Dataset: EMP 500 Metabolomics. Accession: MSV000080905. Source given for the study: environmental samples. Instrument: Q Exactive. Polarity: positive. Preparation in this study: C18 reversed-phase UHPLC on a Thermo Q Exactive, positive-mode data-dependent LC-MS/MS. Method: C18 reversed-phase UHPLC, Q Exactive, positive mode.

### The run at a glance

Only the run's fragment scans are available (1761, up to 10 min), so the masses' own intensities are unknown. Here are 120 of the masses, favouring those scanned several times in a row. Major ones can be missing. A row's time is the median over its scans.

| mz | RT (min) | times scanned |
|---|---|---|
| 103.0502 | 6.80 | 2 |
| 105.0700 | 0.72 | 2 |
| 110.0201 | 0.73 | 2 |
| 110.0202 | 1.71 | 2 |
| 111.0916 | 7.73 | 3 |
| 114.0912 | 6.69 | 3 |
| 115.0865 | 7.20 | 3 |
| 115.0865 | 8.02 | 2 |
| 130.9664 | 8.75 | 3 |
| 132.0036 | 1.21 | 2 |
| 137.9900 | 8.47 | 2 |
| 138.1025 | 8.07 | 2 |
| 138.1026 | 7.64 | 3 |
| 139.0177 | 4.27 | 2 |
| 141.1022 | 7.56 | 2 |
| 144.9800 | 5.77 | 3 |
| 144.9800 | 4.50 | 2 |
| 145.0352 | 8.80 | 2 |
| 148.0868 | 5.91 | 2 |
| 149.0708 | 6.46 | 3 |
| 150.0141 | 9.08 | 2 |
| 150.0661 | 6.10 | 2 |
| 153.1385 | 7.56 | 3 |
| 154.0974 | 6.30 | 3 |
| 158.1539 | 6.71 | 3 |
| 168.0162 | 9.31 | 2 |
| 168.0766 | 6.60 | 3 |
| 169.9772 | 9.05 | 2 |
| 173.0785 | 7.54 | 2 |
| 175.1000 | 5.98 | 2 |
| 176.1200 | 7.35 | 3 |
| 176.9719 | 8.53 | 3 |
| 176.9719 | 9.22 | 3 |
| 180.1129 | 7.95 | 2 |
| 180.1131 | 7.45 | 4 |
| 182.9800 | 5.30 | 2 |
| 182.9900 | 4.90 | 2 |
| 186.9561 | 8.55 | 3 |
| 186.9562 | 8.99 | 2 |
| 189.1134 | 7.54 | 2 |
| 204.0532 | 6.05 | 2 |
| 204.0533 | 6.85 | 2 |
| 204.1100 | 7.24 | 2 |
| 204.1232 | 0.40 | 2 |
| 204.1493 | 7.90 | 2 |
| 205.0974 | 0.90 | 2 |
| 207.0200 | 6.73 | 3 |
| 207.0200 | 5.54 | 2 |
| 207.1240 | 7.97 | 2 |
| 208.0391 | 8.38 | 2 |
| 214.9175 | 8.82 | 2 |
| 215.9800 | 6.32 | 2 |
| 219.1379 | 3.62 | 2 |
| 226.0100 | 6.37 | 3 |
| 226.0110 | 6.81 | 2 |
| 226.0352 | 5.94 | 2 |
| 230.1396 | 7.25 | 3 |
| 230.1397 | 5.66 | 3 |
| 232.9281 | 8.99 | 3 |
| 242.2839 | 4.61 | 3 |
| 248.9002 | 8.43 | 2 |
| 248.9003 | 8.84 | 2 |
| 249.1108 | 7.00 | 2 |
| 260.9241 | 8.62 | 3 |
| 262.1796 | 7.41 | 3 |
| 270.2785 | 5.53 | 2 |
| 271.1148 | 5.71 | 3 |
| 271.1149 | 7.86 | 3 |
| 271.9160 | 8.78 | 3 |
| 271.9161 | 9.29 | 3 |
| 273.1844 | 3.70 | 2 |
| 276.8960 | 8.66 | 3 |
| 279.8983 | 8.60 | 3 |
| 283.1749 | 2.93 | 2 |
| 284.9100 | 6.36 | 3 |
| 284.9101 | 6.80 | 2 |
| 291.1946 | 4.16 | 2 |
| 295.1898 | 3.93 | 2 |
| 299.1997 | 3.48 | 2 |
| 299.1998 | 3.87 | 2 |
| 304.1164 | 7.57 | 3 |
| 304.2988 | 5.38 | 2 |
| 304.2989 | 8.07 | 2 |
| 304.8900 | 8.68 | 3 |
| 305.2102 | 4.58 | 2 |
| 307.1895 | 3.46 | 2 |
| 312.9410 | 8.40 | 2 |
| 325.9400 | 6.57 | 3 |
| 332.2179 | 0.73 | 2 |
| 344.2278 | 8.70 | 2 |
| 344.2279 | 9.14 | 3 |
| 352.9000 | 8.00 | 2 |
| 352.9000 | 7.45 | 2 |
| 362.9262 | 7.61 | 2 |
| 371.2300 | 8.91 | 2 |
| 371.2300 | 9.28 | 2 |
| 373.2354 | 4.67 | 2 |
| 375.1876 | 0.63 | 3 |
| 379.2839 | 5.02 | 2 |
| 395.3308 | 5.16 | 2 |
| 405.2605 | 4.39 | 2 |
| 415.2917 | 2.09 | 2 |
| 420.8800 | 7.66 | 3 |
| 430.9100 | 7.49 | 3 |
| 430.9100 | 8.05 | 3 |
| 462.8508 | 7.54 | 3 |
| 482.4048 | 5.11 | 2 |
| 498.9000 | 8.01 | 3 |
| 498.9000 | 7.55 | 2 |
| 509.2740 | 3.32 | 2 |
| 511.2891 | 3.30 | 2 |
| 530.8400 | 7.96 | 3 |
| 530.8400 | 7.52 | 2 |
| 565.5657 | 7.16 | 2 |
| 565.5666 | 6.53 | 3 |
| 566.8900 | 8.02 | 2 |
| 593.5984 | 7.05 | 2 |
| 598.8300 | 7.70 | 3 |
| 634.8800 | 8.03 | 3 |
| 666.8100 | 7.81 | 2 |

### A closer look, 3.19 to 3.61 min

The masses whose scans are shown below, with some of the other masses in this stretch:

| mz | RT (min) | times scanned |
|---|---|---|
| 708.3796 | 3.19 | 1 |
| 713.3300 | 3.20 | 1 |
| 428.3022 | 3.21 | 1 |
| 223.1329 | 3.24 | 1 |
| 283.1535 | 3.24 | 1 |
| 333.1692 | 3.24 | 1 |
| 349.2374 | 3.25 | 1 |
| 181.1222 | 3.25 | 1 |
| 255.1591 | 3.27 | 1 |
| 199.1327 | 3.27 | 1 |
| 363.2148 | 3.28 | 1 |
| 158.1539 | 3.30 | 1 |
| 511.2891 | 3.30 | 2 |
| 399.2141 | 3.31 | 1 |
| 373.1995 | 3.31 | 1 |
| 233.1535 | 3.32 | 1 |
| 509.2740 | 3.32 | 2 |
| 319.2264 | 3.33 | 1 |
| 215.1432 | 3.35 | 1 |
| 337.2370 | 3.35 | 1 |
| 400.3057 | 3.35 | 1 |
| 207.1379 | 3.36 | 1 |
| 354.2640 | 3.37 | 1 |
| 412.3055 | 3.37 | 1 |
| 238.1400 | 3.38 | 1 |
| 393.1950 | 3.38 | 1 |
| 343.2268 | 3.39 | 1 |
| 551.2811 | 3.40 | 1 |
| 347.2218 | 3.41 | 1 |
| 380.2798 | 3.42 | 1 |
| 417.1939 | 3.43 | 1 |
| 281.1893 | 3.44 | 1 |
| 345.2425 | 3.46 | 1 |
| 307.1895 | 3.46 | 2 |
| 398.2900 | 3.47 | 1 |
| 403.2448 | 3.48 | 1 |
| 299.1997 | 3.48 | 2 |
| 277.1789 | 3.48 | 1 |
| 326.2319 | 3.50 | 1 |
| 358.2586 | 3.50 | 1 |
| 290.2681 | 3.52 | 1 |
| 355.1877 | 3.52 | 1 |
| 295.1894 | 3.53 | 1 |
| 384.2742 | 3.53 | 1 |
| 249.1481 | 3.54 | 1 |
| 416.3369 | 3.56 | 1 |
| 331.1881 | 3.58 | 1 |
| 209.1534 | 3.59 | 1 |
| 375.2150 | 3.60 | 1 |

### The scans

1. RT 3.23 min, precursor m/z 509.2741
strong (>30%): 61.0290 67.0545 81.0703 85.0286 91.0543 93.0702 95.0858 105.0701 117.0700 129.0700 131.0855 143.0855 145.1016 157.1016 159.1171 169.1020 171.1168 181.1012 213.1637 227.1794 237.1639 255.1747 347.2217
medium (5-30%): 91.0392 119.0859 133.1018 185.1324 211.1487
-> Ion formula C27H41O9+; adduct and structure open. (p = 0.97).
Annotated peaks:
- 61.0290 = C2H5O2+
- 67.0545 = C5H7+
- 81.0703 = C6H9+
- 85.0286 = C4H5O2+
- 91.0392 = C3H7O3+
- 91.0543 = C7H7+
- 93.0702 = C7H9+
- 95.0858 = C7H11+
- 105.0701 = C8H9+
- 117.0700 = C9H9+
- 119.0859 = C9H11+
- 129.0700 = C10H9+
- 131.0855 = C10H11+
- 133.1018 = C10H13+
- 143.0855 = C11H11+
- 145.1016 = C11H13+
- 157.1016 = C12H13+
- 159.1171 = C12H15+
- 169.1020 = C13H13+
- 171.1168 = C13H15+
- 181.1012 = C14H13+
- 185.1324 = C14H17+
- 211.1487 = C16H19+
- 213.1637 = C16H21+
- 227.1794 = C17H23+
- 237.1639 = C18H21+
- 255.1747 = C18H23O+
- 347.2217 = C21H31O4+

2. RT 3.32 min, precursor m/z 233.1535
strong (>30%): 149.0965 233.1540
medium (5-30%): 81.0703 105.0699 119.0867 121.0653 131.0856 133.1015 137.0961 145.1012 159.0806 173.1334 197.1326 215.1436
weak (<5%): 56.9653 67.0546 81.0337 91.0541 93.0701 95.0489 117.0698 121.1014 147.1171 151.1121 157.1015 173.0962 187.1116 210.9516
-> Ion formula C15H21O2+; adduct and structure open. (p = 1.00).
Annotated peaks:
- 67.0546 = C5H7+
- 81.0337 = C5H5O+
- 81.0703 = C6H9+
- 91.0541 = C7H7+
- 93.0701 = C7H9+
- 95.0489 = C6H7O+
- 105.0699 = C8H9+
- 117.0698 = C9H9+
- 119.0867 = C9H11+
- 121.0653 = C8H9O+
- 121.1014 = C9H13+
- 131.0856 = C10H11+
- 133.1015 = C10H13+
- 137.0961 = C9H13O+
- 145.1012 = C11H13+
- 147.1171 = C11H15+
- 149.0965 = C10H13O+
- 151.1121 = C10H15O+
- 157.1015 = C12H13+
- 159.0806 = C11H11O+
- 173.0962 = C12H13O+
- 173.1334 = C13H17+
- 187.1116 = C13H15O+
- 197.1326 = C15H17+
- 215.1436 = C15H19O+
- 233.1540 = C15H21O2+ precursor

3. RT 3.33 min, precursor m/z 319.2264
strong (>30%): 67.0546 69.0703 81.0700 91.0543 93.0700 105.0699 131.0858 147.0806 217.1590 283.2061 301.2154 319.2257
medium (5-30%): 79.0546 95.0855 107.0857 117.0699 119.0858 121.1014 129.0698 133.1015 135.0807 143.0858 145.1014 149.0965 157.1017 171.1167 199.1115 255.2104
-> Ion formula C20H31O3+; adduct and structure open. (p = 1.00).
Annotated peaks:
- 67.0546 = C5H7+
- 69.0703 = C5H9+
- 79.0546 = C6H7+
- 81.0700 = C6H9+
- 91.0543 = C7H7+
- 93.0700 = C7H9+
- 95.0855 = C7H11+
- 105.0699 = C8H9+
- 107.0857 = C8H11+
- 117.0699 = C9H9+
- 119.0858 = C9H11+
- 121.1014 = C9H13+
- 129.0698 = C10H9+
- 131.0858 = C10H11+
- 133.1015 = C10H13+
- 135.0807 = C9H11O+
- 143.0858 = C11H11+
- 145.1014 = C11H13+
- 147.0806 = C10H11O+
- 149.0965 = C10H13O+
- 157.1017 = C12H13+
- 171.1167 = C13H15+
- 217.1590 = C15H21O+
- 255.2104 = C19H27+
- 283.2061 = C20H27O+
- 301.2154 = C20H29O2+
- 319.2257 = C20H31O3+ precursor

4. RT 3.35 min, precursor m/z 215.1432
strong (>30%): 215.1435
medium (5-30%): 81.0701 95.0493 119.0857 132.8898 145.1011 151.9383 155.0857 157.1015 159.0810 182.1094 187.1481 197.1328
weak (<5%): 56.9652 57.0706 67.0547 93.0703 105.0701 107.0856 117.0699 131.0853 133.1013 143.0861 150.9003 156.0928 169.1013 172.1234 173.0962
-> Ion formula C15H19O+; adduct and structure open. (p = 1.00). Class: Prenol lipids.
Annotated peaks:
- 57.0706 = C4H9+
- 67.0547 = C5H7+
- 81.0701 = C6H9+
- 93.0703 = C7H9+
- 95.0493 = C6H7O+
- 105.0701 = C8H9+
- 107.0856 = C8H11+
- 117.0699 = C9H9+
- 119.0857 = C9H11+
- 131.0853 = C10H11+
- 133.1013 = C10H13+
- 143.0861 = C11H11+
- 145.1011 = C11H13+
- 155.0857 = C12H11+
- 156.0928 = C12H12+•
- 157.1015 = C12H13+
- 159.0810 = C11H11O+
- 169.1013 = C13H13+
- 172.1234 = C13H16+•
- 173.0962 = C12H13O+
- 182.1094 = C14H14+•
- 187.1481 = C14H19+
- 197.1328 = C15H17+
- 215.1435 = C15H19O+ precursor

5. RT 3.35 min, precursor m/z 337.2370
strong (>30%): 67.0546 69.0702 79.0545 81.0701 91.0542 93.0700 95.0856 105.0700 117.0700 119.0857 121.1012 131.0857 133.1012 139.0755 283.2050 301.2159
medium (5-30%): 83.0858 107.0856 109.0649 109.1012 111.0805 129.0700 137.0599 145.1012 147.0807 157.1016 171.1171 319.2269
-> Ion formula C20H33O4+; adduct and structure open. (p = 1.00).
Annotated peaks:
- 67.0546 = C5H7+
- 69.0702 = C5H9+
- 79.0545 = C6H7+
- 81.0701 = C6H9+
- 83.0858 = C6H11+
- 91.0542 = C7H7+
- 93.0700 = C7H9+
- 95.0856 = C7H11+
- 105.0700 = C8H9+
- 107.0856 = C8H11+
- 109.0649 = C7H9O+
- 109.1012 = C8H13+
- 111.0805 = C7H11O+
- 117.0700 = C9H9+
- 119.0857 = C9H11+
- 121.1012 = C9H13+
- 129.0700 = C10H9+
- 131.0857 = C10H11+
- 133.1012 = C10H13+
- 137.0599 = C8H9O2+
- 139.0755 = C8H11O2+
- 145.1012 = C11H13+
- 147.0807 = C10H11O+
- 157.1016 = C12H13+
- 171.1171 = C13H15+
- 283.2050 = C20H27O+
- 301.2159 = C20H29O2+
- 319.2269 = C20H31O3+

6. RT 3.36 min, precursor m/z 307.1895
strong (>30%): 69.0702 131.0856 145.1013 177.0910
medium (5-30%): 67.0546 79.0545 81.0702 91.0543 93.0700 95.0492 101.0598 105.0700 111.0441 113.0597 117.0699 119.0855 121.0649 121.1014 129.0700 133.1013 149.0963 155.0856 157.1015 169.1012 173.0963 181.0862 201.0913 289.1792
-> Ion formula C18H27O4+; adduct and structure open. (p = 0.99).
Annotated peaks:
- 67.0546 = C5H7+
- 69.0702 = C5H9+
- 79.0545 = C6H7+
- 81.0702 = C6H9+
- 91.0543 = C7H7+
- 93.0700 = C7H9+
- 95.0492 = C6H7O+
- 101.0598 = C5H9O2+
- 105.0700 = C8H9+
- 111.0441 = C6H7O2+
- 113.0597 = C6H9O2+
- 117.0699 = C9H9+
- 119.0855 = C9H11+
- 121.0649 = C8H9O+
- 121.1014 = C9H13+
- 129.0700 = C10H9+
- 131.0856 = C10H11+
- 133.1013 = C10H13+
- 145.1013 = C11H13+
- 149.0963 = C10H13O+
- 155.0856 = C12H11+
- 157.1015 = C12H13+
- 173.0963 = C12H13O+
- 177.0910 = C11H13O2+
- 181.0862 = C10H13O3+
- 289.1792 = C18H25O3+

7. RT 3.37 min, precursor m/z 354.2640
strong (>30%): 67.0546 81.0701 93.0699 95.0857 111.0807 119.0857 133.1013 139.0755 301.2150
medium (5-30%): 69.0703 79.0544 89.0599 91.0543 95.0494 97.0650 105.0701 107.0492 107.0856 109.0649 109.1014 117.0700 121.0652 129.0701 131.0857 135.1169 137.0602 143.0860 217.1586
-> Ion C20H36NO4+, likely [M+NH4]+ of C20H32O4; structure open. (p = 0.91).
Annotated peaks:
- 67.0546 = C5H7+
- 69.0703 = C5H9+
- 79.0544 = C6H7+
- 81.0701 = C6H9+
- 91.0543 = C7H7+
- 93.0699 = C7H9+
- 95.0494 = C6H7O+
- 95.0857 = C7H11+
- 97.0650 = C6H9O+
- 105.0701 = C8H9+
- 107.0492 = C7H7O+
- 107.0856 = C8H11+
- 109.0649 = C7H9O+
- 109.1014 = C8H13+
- 111.0807 = C7H11O+
- 117.0700 = C9H9+
- 119.0857 = C9H11+
- 121.0652 = C8H9O+
- 129.0701 = C10H9+
- 131.0857 = C10H11+
- 133.1013 = C10H13+
- 135.1169 = C10H15+
- 137.0602 = C8H9O2+
- 139.0755 = C8H11O2+
- 143.0860 = C11H11+
- 301.2150 = C20H29O2+

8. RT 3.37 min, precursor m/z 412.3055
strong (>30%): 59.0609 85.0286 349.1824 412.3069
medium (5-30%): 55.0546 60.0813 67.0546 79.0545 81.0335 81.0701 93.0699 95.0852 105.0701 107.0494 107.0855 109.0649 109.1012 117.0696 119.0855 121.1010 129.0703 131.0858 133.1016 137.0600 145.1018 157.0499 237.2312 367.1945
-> Lipid: CAR 16:2;O (C23H41NO5, [M+H]+).
Annotated peaks:
- 55.0546 = C4H7+
- 60.0813 = C3H10N+
- 67.0546 = C5H7+
- 79.0545 = C6H7+
- 81.0335 = C5H5O+
- 81.0701 = C6H9+
- 85.0286 = C4H5O2+
- 93.0699 = C7H9+
- 95.0852 = C7H11+
- 105.0701 = C8H9+
- 107.0494 = C7H7O+
- 107.0855 = C8H11+
- 109.0649 = C7H9O+
- 109.1012 = C8H13+
- 117.0696 = C9H9+
- 119.0855 = C9H11+
- 121.1010 = C9H13+
- 129.0703 = C10H9+
- 131.0858 = C10H11+
- 133.1016 = C10H13+
- 137.0600 = C8H9O2+
- 145.1018 = C11H13+
- 157.0499 = C7H9O4+
- 412.3069 = C23H42NO5+ precursor

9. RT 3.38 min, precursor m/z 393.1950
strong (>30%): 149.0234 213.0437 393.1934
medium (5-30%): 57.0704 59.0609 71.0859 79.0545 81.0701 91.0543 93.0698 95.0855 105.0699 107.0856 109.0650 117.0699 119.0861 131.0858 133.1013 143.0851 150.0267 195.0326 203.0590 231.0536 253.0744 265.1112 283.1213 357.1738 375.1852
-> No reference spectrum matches. Formula: undetermined. Neutral losses: H2O to 375.1852, 2 H2O to 357.1738. Low-mass fragments fit 133.1013 C10H13+, 131.0858 C10H11+, 119.0861 C9H11+, 117.0699 C9H9+, 107.0856 C8H11+, 105.0699 C8H9+, 95.0855 C7H11+, 93.0698 C7H9+, 91.0543 C7H7+, 81.0701 C6H9+, 79.0545 C6H7+, 71.0859 C5H11+, 59.0609 C2H7N2+, 57.0704 C4H9+. Commonly read as 91.0543 (benzyl or tropylium), though other structures fit.

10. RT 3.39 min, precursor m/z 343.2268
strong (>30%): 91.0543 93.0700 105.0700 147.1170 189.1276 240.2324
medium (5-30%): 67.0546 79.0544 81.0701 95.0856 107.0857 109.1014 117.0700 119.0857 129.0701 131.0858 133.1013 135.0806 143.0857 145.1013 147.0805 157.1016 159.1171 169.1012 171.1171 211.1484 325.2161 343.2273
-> [M+H-H2O]+ of C22H32O4; best candidate, uncertain: Iloprost, CC#CCC(C)C(O)C=CC1C(O)CC2CC(=CCCCC(=O)O)CC21. (p = 0.51).
Ranked candidates for C22H32O4 [M+H-H2O]+:
- 51% Iloprost, CC#CCC(C)C(O)C=CC1C(O)CC2CC(=CCCCC(=O)O)CC21
- 49% something else
Annotated peaks:
- 67.0546 = C5H7+
- 79.0544 = C6H7+
- 81.0701 = C6H9+
- 91.0543 = C7H7+
- 93.0700 = C7H9+
- 95.0856 = C7H11+
- 105.0700 = C8H9+
- 107.0857 = C8H11+
- 109.1014 = C8H13+
- 117.0700 = C9H9+
- 119.0857 = C9H11+
- 129.0701 = C10H9+
- 131.0858 = C10H11+
- 133.1013 = C10H13+
- 135.0806 = C9H11O+
- 143.0857 = C11H11+
- 145.1013 = C11H13+
- 147.0805 = C10H11O+
- 147.1170 = C11H15+
- 157.1016 = C12H13+
- 159.1171 = C12H15+
- 169.1012 = C13H13+
- 171.1171 = C13H15+
- 189.1276 = C13H17O+
- 211.1484 = C16H19+
- 325.2161 = C22H29O2+
- 343.2273 = C22H31O3+ precursor

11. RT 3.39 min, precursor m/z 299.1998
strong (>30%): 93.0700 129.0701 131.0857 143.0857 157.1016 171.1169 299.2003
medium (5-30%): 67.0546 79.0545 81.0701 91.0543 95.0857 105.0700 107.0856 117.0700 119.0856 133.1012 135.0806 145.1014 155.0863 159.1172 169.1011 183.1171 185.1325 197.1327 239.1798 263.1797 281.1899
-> Ion formula C20H27O2+; adduct and structure open. (p = 1.00).
Annotated peaks:
- 67.0546 = C5H7+
- 79.0545 = C6H7+
- 81.0701 = C6H9+
- 91.0543 = C7H7+
- 93.0700 = C7H9+
- 95.0857 = C7H11+
- 105.0700 = C8H9+
- 107.0856 = C8H11+
- 117.0700 = C9H9+
- 119.0856 = C9H11+
- 129.0701 = C10H9+
- 131.0857 = C10H11+
- 133.1012 = C10H13+
- 135.0806 = C9H11O+
- 143.0857 = C11H11+
- 145.1014 = C11H13+
- 155.0863 = C12H11+
- 157.1016 = C12H13+
- 159.1172 = C12H15+
- 169.1011 = C13H13+
- 171.1169 = C13H15+
- 183.1171 = C14H15+
- 185.1325 = C14H17+
- 197.1327 = C15H17+
- 239.1798 = C18H23+
- 263.1797 = C20H23+
- 281.1899 = C20H25O+
- 299.2003 = C20H27O2+ precursor

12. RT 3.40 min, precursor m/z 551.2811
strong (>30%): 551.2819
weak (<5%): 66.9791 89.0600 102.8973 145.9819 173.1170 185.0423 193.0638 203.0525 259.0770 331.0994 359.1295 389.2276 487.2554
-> Best ion formula, uncertain: C27H44NaO10+. (p = 0.61).
Annotated peaks:
- 66.9791 = CNaO2+
- 89.0600 = C4H9O2+
- 173.1170 = C9H17O3+
- 185.0423 = C6H10NaO5+
- 203.0525 = C6H12NaO6+
- 259.0770 = C18H11O2+
- 331.0994 = C12H20NaO9+
- 359.1295 = C14H24NaO9+
- 389.2276 = C21H34NaO5+
- 551.2819 = C27H44NaO10+ precursor

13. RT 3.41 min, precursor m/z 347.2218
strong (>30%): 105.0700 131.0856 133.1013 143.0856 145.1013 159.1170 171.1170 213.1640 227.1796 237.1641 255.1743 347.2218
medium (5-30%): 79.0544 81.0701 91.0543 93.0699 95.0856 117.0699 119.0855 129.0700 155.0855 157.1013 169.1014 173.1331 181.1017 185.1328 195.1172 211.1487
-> Ion formula C21H31O4+; adduct and structure open. (p = 1.00).
Annotated peaks:
- 79.0544 = C6H7+
- 81.0701 = C6H9+
- 91.0543 = C7H7+
- 93.0699 = C7H9+
- 95.0856 = C7H11+
- 105.0700 = C8H9+
- 117.0699 = C9H9+
- 119.0855 = C9H11+
- 129.0700 = C10H9+
- 131.0856 = C10H11+
- 133.1013 = C10H13+
- 143.0856 = C11H11+
- 145.1013 = C11H13+
- 155.0855 = C12H11+
- 157.1013 = C12H13+
- 159.1170 = C12H15+
- 169.1014 = C13H13+
- 171.1170 = C13H15+
- 173.1331 = C13H17+
- 181.1017 = C14H13+
- 185.1328 = C14H17+
- 211.1487 = C16H19+
- 213.1640 = C16H21+
- 227.1796 = C17H23+
- 237.1641 = C18H21+
- 255.1743 = C18H23O+
- 347.2218 = C21H31O4+ precursor

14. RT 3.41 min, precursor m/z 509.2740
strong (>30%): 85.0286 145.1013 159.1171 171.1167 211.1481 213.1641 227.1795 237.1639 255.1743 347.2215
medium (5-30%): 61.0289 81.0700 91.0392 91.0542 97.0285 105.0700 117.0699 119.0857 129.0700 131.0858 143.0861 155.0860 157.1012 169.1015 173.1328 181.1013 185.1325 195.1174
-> Ion formula C27H41O9+; adduct and structure open. (p = 0.97).
Annotated peaks:
- 61.0289 = C2H5O2+
- 81.0700 = C6H9+
- 85.0286 = C4H5O2+
- 91.0392 = C3H7O3+
- 91.0542 = C7H7+
- 97.0285 = C5H5O2+
- 105.0700 = C8H9+
- 117.0699 = C9H9+
- 119.0857 = C9H11+
- 129.0700 = C10H9+
- 131.0858 = C10H11+
- 143.0861 = C11H11+
- 145.1013 = C11H13+
- 155.0860 = C12H11+
- 157.1012 = C12H13+
- 159.1171 = C12H15+
- 169.1015 = C13H13+
- 171.1167 = C13H15+
- 173.1328 = C13H17+
- 181.1013 = C14H13+
- 185.1325 = C14H17+
- 195.1174 = C15H15+
- 211.1481 = C16H19+
- 213.1641 = C16H21+
- 227.1795 = C17H23+
- 237.1639 = C18H21+
- 255.1743 = C18H23O+
- 347.2215 = C21H31O4+

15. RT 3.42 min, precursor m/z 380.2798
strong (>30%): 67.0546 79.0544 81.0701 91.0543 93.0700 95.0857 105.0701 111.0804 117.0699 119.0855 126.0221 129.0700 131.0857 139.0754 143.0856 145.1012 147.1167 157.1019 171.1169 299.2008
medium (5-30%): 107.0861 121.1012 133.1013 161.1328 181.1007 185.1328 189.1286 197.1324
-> Ion C22H38NO4+, likely [M+NH4]+ of C22H34O4; structure open. (p = 0.86).
Annotated peaks:
- 67.0546 = C5H7+
- 79.0544 = C6H7+
- 81.0701 = C6H9+
- 91.0543 = C7H7+
- 93.0700 = C7H9+
- 95.0857 = C7H11+
- 105.0701 = C8H9+
- 107.0861 = C8H11+
- 111.0804 = C7H11O+
- 117.0699 = C9H9+
- 119.0855 = C9H11+
- 121.1012 = C9H13+
- 129.0700 = C10H9+
- 131.0857 = C10H11+
- 133.1013 = C10H13+
- 139.0754 = C8H11O2+
- 143.0856 = C11H11+
- 145.1012 = C11H13+
- 147.1167 = C11H15+
- 157.1019 = C12H13+
- 161.1328 = C12H17+
- 171.1169 = C13H15+
- 181.1007 = C14H13+
- 185.1328 = C14H17+
- 189.1286 = C13H17O+
- 197.1324 = C15H17+
- 299.2008 = C20H27O2+

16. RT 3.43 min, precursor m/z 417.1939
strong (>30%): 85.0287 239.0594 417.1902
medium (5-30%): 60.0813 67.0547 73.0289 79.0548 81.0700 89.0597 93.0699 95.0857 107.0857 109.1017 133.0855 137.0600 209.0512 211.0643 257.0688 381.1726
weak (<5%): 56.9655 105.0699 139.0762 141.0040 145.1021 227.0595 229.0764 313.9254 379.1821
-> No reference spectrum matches. Ranked ion formulas (unconfirmed): C21H29N4O3S+ 0.10. Low-mass fragments fit 109.1017 C8H13+, 107.0857 C8H11+, 95.0857 C7H11+, 93.0699 C7H9+, 89.0597 C4H9O2+, 85.0287 C4H5O2+, 81.0700 C6H9+, 79.0548 C6H7+, 73.0289 C3H5O2+, 67.0547 C5H7+, 60.0813 C3H10N+. Commonly read as 89.0597 (polyethylene glycol unit), 85.0287 (the acylcarnitine marker), though other structures fit.

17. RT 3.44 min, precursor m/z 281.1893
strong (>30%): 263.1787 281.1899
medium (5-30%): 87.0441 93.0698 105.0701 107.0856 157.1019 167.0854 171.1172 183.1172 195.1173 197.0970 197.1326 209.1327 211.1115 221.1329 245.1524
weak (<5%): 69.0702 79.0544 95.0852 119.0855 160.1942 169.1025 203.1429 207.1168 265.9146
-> Ion formula C20H25O+; adduct and structure open. (p = 0.97).
Annotated peaks:
- 69.0702 = C5H9+
- 79.0544 = C6H7+
- 93.0698 = C7H9+
- 95.0852 = C7H11+
- 105.0701 = C8H9+
- 107.0856 = C8H11+
- 119.0855 = C9H11+
- 157.1019 = C12H13+
- 167.0854 = C13H11+
- 169.1025 = C13H13+
- 171.1172 = C13H15+
- 183.1172 = C14H15+
- 195.1173 = C15H15+
- 197.0970 = C14H13O+
- 197.1326 = C15H17+
- 203.1429 = C14H19O+
- 207.1168 = C16H15+
- 209.1327 = C16H17+
- 211.1115 = C15H15O+
- 221.1329 = C17H17+
- 263.1787 = C20H23+
- 281.1899 = C20H25O+ precursor

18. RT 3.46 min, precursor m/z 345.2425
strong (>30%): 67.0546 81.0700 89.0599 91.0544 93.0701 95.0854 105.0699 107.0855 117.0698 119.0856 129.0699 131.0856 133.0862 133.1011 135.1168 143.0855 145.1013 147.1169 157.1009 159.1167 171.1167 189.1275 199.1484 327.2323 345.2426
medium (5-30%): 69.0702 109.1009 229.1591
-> Ion formula C22H33O3+; adduct and structure open. (p = 1.00).
Annotated peaks:
- 67.0546 = C5H7+
- 69.0702 = C5H9+
- 81.0700 = C6H9+
- 91.0544 = C7H7+
- 93.0701 = C7H9+
- 95.0854 = C7H11+
- 105.0699 = C8H9+
- 107.0855 = C8H11+
- 109.1009 = C8H13+
- 117.0698 = C9H9+
- 119.0856 = C9H11+
- 129.0699 = C10H9+
- 131.0856 = C10H11+
- 133.1011 = C10H13+
- 135.1168 = C10H15+
- 143.0855 = C11H11+
- 145.1013 = C11H13+
- 147.1169 = C11H15+
- 157.1009 = C12H13+
- 159.1167 = C12H15+
- 171.1167 = C13H15+
- 189.1275 = C13H17O+
- 199.1484 = C15H19+
- 229.1591 = C16H21O+
- 327.2323 = C22H31O2+
- 345.2426 = C22H33O3+ precursor

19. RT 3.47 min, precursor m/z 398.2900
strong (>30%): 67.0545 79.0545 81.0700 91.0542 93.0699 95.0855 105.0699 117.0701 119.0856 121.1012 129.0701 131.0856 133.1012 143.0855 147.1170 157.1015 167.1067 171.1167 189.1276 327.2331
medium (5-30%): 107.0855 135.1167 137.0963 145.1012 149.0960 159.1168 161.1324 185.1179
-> Ion C22H40NO5+, likely [M+NH4]+ of C22H36O5; structure open. (p = 0.96).
Annotated peaks:
- 67.0545 = C5H7+
- 79.0545 = C6H7+
- 81.0700 = C6H9+
- 91.0542 = C7H7+
- 93.0699 = C7H9+
- 95.0855 = C7H11+
- 105.0699 = C8H9+
- 107.0855 = C8H11+
- 117.0701 = C9H9+
- 119.0856 = C9H11+
- 121.1012 = C9H13+
- 129.0701 = C10H9+
- 131.0856 = C10H11+
- 133.1012 = C10H13+
- 135.1167 = C10H15+
- 137.0963 = C9H13O+
- 143.0855 = C11H11+
- 145.1012 = C11H13+
- 147.1170 = C11H15+
- 149.0960 = C10H13O+
- 157.1015 = C12H13+
- 159.1168 = C12H15+
- 161.1324 = C12H17+
- 167.1067 = C10H15O2+
- 171.1167 = C13H15+
- 185.1179 = C10H17O3+
- 189.1276 = C13H17O+
- 327.2331 = C22H31O2+

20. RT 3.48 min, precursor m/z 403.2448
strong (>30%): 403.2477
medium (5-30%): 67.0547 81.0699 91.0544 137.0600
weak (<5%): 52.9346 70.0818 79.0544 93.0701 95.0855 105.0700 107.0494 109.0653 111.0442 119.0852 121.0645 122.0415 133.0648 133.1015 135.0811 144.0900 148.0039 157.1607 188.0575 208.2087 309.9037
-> Appears at about the same time as scan 19, and together they fit one molecule, C22H36O5, as [M+NH4]+ there and [M+Na]+ here. That would make the ion C22H36NaO5+.
Ranked candidates for C22H36O5 [M+Na]+:
- 22% Limaprost, CCCCC(C)CC(O)C=CC1C(O)CC(=O)C1CCCCC=CC(=O)O
- 7% CCCCCC(O)C=CC1C(O)CC(O)C1CC=CCC1CC1(C)C(=O)O
- 71% something else
Annotated peaks:
- 67.0547 = C5H7+
- 79.0544 = C6H7+
- 81.0699 = C6H9+
- 91.0544 = C7H7+
- 93.0701 = C7H9+
- 95.0855 = C7H11+
- 105.0700 = C8H9+
- 107.0494 = C7H7O+
- 109.0653 = C7H9O+
- 111.0442 = C6H7O2+
- 119.0852 = C9H11+
- 121.0645 = C8H9O+
- 133.0648 = C9H9O+
- 133.1015 = C10H13+
- 135.0811 = C9H11O+
- 137.0600 = C8H9O2+
- 403.2477 = C22H36NaO5+ precursor

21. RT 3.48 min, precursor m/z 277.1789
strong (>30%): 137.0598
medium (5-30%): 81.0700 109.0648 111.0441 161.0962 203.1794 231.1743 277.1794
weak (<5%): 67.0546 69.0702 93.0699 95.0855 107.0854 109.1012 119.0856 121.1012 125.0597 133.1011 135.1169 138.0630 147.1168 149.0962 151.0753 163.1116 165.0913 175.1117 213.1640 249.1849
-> Ion formula C17H25O3+; adduct and structure open. A better scan would help confirm this. (p = 0.91).
Annotated peaks:
- 81.0700 = C6H9+
- 109.0648 = C7H9O+
- 111.0441 = C6H7O2+
- 137.0598 = C8H9O2+
- 147.1168 = C11H15+
- 161.0962 = C11H13O+
- 175.1117 = C12H15O+
- 203.1794 = C15H23+
- 231.1743 = C16H23O+
- 277.1794 = C17H25O3+ precursor

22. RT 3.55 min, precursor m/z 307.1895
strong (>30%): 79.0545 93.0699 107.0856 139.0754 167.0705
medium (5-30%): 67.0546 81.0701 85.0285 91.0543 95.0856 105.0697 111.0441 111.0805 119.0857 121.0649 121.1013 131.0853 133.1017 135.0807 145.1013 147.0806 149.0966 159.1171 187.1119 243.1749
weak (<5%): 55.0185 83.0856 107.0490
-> Ion formula C18H27O4+; adduct and structure open. (p = 1.00).
Annotated peaks:
- 55.0185 = C3H3O+
- 67.0546 = C5H7+
- 79.0545 = C6H7+
- 81.0701 = C6H9+
- 83.0856 = C6H11+
- 85.0285 = C4H5O2+
- 91.0543 = C7H7+
- 93.0699 = C7H9+
- 95.0856 = C7H11+
- 105.0697 = C8H9+
- 107.0490 = C7H7O+
- 107.0856 = C8H11+
- 111.0441 = C6H7O2+
- 111.0805 = C7H11O+
- 119.0857 = C9H11+
- 121.0649 = C8H9O+
- 121.1013 = C9H13+
- 131.0853 = C10H11+
- 133.1017 = C10H13+
- 135.0807 = C9H11O+
- 139.0754 = C8H11O2+
- 145.1013 = C11H13+
- 147.0806 = C10H11O+
- 149.0966 = C10H13O+
- 159.1171 = C12H15+
- 167.0705 = C9H11O3+
- 187.1119 = C13H15O+
- 243.1749 = C17H23O+

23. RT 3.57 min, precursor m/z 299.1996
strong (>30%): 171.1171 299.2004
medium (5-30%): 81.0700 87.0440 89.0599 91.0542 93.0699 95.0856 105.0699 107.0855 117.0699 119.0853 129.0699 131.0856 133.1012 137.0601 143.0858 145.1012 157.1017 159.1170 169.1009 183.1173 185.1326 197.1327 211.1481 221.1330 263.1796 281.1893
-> Ion formula C20H27O2+; adduct and structure open. (p = 1.00).
Annotated peaks:
- 81.0700 = C6H9+
- 87.0440 = C4H7O2+
- 91.0542 = C7H7+
- 93.0699 = C7H9+
- 95.0856 = C7H11+
- 105.0699 = C8H9+
- 107.0855 = C8H11+
- 117.0699 = C9H9+
- 119.0853 = C9H11+
- 129.0699 = C10H9+
- 131.0856 = C10H11+
- 133.1012 = C10H13+
- 137.0601 = C8H9O2+
- 143.0858 = C11H11+
- 145.1012 = C11H13+
- 157.1017 = C12H13+
- 159.1170 = C12H15+
- 169.1009 = C13H13+
- 171.1171 = C13H15+
- 183.1173 = C14H15+
- 185.1326 = C14H17+
- 197.1327 = C15H17+
- 211.1481 = C16H19+
- 221.1330 = C17H17+
- 263.1796 = C20H23+
- 281.1893 = C20H25O+
- 299.2004 = C20H27O2+ precursor

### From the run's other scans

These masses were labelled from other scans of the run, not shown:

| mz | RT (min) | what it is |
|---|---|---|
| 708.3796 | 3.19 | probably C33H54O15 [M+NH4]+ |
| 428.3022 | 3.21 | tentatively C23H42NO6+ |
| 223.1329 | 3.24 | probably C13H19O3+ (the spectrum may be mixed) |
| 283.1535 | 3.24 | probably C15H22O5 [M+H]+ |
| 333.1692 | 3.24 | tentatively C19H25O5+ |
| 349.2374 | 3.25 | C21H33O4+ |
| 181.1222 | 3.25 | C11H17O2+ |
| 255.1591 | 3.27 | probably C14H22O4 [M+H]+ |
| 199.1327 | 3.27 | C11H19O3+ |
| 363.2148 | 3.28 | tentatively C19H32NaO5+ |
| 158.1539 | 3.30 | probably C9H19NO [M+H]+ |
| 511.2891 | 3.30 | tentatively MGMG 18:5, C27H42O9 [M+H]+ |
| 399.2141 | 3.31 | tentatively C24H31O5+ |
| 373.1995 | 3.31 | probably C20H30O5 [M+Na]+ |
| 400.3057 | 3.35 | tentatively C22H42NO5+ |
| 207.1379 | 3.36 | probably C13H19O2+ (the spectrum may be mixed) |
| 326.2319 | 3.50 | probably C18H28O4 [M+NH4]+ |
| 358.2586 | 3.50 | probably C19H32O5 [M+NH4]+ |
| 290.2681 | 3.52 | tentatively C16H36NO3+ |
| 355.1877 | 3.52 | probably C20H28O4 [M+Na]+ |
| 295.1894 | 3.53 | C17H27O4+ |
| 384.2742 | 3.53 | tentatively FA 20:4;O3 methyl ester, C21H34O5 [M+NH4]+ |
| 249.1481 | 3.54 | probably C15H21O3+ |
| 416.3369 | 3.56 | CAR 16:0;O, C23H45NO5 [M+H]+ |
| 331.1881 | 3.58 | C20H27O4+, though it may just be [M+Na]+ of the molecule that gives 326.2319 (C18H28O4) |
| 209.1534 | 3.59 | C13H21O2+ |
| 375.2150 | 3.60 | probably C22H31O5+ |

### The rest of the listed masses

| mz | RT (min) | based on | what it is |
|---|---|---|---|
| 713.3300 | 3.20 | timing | probably [M+Na]+ of the molecule that gives 708.3796 (C33H54O15) |
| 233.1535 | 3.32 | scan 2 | C15H21O2+ |
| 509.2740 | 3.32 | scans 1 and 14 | C27H41O9+ |
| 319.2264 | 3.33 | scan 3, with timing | probably [M+H-H2O]+ of the molecule that gives 354.2640 (C20H32O4) |
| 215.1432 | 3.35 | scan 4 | C15H19O+ |
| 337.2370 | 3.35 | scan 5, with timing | probably [M+H]+ of the molecule that gives 354.2640 (C20H32O4) |
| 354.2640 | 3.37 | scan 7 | probably C20H32O4 [M+NH4]+ |
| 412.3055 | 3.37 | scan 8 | CAR 16:2;O, C23H41NO5 [M+H]+ |
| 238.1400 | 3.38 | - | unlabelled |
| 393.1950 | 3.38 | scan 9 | unlabelled |
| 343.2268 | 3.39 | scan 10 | tentatively Iloprost, C22H32O4 [M+H-H2O]+ |
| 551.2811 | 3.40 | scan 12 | tentatively C27H44NaO10+ |
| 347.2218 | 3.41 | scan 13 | C21H31O4+ |
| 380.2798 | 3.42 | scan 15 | probably C22H34O4 [M+NH4]+ |
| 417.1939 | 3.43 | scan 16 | unlabelled |
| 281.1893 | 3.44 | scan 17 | C20H25O+ |
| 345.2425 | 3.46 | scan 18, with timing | probably [M+H-2H2O]+ of the molecule that gives 398.2900 (C22H36O5) |
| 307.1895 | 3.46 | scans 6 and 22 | C18H27O4+ |
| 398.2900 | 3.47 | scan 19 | probably C22H36O5 [M+NH4]+ |
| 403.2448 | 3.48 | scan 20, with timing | probably [M+Na]+ of the molecule that gives 398.2900 (C22H36O5) |
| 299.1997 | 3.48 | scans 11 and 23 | C20H27O2+ |
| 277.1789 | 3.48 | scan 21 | probably C17H25O3+ |

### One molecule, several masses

- At 3.19 min, 2 masses probably come from one molecule, C33H54O15: 708.3796 [M+NH4]+ and 713.3300 [M+Na]+.
- At 3.37 min, 3 masses probably come from one molecule, C20H32O4: 354.2640 [M+NH4]+, 337.2370 [M+H]+ and 319.2264 [M+H-H2O]+.
- At 3.47 min, 3 masses probably come from one molecule, C22H36O5: 398.2900 [M+NH4]+, 403.2448 [M+Na]+ and 345.2425 [M+H-2H2O]+.